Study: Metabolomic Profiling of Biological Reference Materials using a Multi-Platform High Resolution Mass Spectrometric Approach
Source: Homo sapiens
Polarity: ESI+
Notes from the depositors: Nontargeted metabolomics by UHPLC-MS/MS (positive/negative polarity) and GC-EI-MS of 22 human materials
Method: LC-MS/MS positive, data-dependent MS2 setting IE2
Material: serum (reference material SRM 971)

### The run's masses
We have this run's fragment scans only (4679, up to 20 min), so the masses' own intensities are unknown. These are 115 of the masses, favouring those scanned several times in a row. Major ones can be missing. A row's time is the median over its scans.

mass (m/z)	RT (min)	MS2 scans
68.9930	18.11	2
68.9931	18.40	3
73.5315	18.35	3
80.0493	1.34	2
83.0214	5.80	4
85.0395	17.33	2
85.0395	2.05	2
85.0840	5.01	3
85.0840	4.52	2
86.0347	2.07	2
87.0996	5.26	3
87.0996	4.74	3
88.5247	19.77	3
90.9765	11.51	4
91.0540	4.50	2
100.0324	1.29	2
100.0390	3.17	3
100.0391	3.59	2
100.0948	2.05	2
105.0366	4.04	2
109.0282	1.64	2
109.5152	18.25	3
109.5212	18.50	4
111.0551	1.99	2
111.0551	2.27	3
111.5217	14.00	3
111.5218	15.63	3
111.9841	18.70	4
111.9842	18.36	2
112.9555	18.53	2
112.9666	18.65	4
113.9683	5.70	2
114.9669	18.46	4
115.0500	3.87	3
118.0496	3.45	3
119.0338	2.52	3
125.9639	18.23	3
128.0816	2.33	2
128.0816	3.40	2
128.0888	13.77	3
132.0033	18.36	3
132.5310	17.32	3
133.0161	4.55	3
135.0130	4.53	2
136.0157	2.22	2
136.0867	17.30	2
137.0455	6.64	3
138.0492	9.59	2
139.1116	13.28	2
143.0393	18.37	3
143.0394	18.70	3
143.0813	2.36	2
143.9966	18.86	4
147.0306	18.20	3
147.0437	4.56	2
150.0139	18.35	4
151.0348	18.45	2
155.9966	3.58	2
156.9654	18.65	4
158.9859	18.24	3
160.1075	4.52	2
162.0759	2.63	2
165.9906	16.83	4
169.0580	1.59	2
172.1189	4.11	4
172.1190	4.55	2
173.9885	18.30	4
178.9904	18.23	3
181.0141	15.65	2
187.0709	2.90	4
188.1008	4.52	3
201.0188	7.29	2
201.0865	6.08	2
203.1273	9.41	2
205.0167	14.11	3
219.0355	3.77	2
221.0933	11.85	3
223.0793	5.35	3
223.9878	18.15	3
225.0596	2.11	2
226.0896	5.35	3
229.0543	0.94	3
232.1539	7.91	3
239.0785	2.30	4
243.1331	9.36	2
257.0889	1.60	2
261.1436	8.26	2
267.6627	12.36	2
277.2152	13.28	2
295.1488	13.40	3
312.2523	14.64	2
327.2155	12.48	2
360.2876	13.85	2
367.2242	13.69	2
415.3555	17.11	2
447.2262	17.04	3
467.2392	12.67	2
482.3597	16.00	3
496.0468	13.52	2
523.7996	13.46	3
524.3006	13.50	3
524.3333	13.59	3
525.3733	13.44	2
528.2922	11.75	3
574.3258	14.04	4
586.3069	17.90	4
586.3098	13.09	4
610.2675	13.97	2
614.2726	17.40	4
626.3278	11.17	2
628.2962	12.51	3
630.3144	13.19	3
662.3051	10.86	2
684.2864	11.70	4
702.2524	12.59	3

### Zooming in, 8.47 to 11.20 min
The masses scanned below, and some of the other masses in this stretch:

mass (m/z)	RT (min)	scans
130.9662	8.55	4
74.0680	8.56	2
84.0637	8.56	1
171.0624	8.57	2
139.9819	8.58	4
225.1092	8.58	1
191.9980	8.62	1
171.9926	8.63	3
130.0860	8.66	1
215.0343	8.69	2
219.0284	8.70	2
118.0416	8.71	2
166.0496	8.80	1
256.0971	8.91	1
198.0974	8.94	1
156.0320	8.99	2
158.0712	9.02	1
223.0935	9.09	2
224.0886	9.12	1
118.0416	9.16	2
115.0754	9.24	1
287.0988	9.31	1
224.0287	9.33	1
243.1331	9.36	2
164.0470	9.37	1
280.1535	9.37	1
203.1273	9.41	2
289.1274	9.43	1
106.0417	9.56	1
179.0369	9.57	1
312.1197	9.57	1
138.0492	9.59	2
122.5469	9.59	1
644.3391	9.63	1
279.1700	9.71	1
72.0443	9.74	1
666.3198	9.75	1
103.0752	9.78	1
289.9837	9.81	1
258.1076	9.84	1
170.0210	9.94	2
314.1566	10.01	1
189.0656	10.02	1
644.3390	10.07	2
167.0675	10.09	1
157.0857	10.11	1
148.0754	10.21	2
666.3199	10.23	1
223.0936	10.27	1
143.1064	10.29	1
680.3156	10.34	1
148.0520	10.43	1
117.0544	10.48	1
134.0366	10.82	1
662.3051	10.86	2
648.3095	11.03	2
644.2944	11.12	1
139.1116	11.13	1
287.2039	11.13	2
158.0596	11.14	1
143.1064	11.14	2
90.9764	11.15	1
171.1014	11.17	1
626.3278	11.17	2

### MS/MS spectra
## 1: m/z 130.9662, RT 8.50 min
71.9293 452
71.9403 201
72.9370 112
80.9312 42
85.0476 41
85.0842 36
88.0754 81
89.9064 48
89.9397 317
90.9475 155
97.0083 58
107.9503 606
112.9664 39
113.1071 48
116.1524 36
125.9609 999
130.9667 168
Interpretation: Likely inorganic or metal-containing ion.

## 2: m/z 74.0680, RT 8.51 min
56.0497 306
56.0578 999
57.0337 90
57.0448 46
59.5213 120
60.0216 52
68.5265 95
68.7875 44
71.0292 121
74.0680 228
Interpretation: Composition C4H9O+; not identified further. The selected precursor is its M+1 isotope peak.

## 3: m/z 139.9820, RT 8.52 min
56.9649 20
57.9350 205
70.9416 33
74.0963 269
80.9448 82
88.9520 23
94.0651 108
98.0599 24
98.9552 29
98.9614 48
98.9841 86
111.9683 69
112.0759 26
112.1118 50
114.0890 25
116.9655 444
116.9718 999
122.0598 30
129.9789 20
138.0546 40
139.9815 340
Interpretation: Likely inorganic or metal-containing ion.

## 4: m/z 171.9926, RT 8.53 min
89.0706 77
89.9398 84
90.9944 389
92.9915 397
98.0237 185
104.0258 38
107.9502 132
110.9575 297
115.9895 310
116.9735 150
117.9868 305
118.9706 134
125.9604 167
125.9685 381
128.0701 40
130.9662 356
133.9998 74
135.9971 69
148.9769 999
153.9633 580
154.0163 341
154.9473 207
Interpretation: Likely inorganic or metal-containing ion. A better scan would help confirm this.

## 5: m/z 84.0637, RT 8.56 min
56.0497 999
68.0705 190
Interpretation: Ion C4H7N2+, likely [M+H]+ of C4H6N2; structure open. The selected precursor is its M+1 isotope peak.

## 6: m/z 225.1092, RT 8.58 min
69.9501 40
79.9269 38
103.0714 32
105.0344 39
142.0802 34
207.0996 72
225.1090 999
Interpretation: Best ion formula, uncertain: C10H18NaO4+.

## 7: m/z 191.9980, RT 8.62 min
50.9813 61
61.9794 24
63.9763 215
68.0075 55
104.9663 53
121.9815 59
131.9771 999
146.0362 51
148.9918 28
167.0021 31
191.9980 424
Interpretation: Best ion formula, uncertain: C5H5ClN3O3+. The selected precursor is its M+2 isotope peak.

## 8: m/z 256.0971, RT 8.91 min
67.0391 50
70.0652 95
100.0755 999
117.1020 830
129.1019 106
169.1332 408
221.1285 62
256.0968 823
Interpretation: By mass alone: 129.1019 C6H13N2O+, 117.1020 C5H13N2O+, 100.0755 C5H10NO+, 70.0652 C4H8N+.

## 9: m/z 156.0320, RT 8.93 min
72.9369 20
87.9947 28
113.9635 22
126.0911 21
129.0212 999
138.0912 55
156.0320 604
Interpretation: Ion C6H7ClN3+, likely [M+H]+ of C6H6ClN3; structure open.
Assigned peaks: 129.0212: C5H6ClN2+ loss of HCN; 156.0320: C6H7ClN3+ (precursor)

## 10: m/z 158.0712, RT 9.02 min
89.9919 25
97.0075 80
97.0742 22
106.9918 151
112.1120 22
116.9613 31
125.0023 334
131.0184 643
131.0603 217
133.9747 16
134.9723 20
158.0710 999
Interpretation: Mass differences fit HCN to 131.0603. By mass alone: 131.0603 C8H7N2+.

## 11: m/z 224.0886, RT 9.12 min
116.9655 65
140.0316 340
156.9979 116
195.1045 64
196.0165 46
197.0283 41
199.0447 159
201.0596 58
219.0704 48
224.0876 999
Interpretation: Best ion formula, uncertain: C9H15NNaO4+.

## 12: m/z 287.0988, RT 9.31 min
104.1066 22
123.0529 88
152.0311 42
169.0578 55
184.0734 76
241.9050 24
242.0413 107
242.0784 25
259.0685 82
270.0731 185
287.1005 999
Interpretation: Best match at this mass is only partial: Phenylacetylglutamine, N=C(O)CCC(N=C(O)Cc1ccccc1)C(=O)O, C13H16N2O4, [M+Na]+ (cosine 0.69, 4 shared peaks). Candidate ion formulas, none certain: C13H16N2NaO4+, score 0.53. The first would be C13H16N2O4 as [M+Na]+. Assuming C13H16N2NaO4+: assigned product ions: 270.0731 C13H13NNaO4+, 259.0685 C11H12N2NaO4+, 242.0784 C12H13NNaO3+, 242.0413 C11H9NNaO4+, 169.0578 C5H10N2NaO3+, 152.0311 C5H7NNaO3+, 123.0529 C4H8N2NaO+. Mass differences fit NH3 to 270.0731, C2H4 to 259.0685, CH3NO to 242.0784, C2H7N to 242.0413.

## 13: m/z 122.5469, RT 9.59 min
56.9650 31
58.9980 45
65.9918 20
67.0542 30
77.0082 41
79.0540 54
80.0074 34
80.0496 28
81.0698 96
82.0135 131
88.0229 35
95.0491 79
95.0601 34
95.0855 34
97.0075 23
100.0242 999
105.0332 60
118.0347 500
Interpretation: Unassigned.

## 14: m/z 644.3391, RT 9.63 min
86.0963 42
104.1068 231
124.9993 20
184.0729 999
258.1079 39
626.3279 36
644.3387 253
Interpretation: Candidate ion formulas, none certain: C33H51NNaO10+, score 0.40. By mass alone: 104.1068 C5H14NO+. Commonly read as 104.1068 (choline), though other structures fit.

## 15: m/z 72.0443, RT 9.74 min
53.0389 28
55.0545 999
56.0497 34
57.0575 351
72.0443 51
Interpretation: Best ion formula, uncertain: C3H6NO+.

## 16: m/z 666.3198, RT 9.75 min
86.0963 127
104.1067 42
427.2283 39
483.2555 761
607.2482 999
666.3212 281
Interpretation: Mass differences fit C3H9N to 607.2482. By mass alone: 86.0963 C5H12N+.

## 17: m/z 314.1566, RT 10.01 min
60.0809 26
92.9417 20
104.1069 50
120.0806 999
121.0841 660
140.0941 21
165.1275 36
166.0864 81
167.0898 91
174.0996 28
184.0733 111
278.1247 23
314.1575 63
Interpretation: By mass alone: 120.0806 C8H10N+. Commonly read as 120.0806 (phenylalanine immonium), though other structures fit.

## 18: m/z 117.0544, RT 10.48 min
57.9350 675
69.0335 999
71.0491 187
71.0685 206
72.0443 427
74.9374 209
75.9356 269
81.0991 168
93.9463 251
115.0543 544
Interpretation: Ion C5H9O3+, likely [M+H]+ of C5H8O3; structure open.

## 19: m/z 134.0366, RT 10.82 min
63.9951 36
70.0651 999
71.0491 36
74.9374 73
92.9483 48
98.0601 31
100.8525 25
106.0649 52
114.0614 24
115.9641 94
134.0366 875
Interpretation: By mass alone: 70.0651 C4H8N+. Commonly read as 70.0651 (proline immonium), though other structures fit.

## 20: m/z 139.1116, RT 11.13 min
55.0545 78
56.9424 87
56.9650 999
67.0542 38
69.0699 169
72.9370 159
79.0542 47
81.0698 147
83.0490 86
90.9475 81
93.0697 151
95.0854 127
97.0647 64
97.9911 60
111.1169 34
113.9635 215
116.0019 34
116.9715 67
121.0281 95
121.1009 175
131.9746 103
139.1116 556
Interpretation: Composition C9H15O+; not identified further. Much of the strong signal is not assigned to this ion.

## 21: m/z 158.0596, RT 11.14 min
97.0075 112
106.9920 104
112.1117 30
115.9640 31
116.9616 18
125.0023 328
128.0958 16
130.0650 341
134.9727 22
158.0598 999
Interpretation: Composition C10H8NO+; not identified further.

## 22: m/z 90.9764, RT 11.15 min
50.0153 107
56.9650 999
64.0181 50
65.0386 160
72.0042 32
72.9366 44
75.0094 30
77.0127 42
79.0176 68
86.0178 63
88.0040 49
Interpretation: Unassigned.

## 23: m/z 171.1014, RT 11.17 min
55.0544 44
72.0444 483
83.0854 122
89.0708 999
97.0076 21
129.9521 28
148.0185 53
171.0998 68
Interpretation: Composition C9H15O3+; not identified further. A better scan would help confirm this.

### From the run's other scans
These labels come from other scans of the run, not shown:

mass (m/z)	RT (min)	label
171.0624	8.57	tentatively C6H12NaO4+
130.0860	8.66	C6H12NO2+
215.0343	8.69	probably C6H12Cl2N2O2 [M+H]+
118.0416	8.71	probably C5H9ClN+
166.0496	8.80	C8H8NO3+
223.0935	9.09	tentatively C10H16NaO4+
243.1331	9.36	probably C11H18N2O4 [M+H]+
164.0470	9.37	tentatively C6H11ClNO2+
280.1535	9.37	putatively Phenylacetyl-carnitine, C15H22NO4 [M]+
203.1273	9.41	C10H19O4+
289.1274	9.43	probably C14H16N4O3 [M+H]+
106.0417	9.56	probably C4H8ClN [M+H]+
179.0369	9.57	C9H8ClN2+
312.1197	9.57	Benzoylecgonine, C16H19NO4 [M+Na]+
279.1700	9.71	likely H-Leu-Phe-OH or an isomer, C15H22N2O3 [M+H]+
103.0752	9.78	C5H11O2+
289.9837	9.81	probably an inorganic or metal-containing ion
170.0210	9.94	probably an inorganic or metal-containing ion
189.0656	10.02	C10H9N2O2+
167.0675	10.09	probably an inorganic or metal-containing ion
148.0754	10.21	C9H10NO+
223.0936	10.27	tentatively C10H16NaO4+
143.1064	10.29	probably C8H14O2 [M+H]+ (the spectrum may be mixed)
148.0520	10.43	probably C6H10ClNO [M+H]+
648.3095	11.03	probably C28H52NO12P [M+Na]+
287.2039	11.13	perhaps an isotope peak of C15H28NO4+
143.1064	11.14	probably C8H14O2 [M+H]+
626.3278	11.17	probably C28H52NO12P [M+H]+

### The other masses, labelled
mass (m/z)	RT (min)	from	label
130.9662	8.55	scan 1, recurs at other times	probably an inorganic or metal-containing ion (perhaps background, or a peak's tail)
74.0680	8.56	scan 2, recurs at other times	perhaps an isotope peak of C4H9O+ (perhaps background, or a peak's tail)
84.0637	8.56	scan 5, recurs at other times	perhaps an isotope peak of C4H7N2+ (perhaps background, or a peak's tail)
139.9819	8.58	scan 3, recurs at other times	probably an inorganic or metal-containing ion (perhaps background, or a peak's tail)
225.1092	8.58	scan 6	tentatively C10H18NaO4+
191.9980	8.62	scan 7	perhaps an isotope peak of C5H5ClN3O3+
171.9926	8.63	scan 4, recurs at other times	probably an inorganic or metal-containing ion (perhaps background, or a peak's tail)
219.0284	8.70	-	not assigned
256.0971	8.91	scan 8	not assigned
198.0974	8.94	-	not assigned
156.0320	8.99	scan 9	probably C6H6ClN3 [M+H]+
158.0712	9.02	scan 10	not assigned
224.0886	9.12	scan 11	tentatively C9H15NNaO4+
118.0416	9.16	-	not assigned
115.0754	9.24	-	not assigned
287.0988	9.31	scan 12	not assigned
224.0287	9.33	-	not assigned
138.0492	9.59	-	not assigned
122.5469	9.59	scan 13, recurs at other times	not assigned (perhaps background, or a peak's tail)
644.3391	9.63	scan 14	not assigned
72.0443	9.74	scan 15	tentatively C3H6NO+
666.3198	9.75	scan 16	not assigned
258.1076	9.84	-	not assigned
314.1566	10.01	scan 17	not assigned
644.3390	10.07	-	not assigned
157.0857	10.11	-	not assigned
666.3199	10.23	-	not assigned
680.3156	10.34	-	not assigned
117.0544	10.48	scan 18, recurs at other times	probably C5H8O3 [M+H]+ (perhaps background, or a peak's tail)
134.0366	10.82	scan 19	not assigned
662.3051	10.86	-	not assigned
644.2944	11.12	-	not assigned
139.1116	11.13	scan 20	probably C9H15O+ (the spectrum may be mixed)
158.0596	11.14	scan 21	probably C10H8NO+
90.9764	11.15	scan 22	not assigned
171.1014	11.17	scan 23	probably C9H15O3+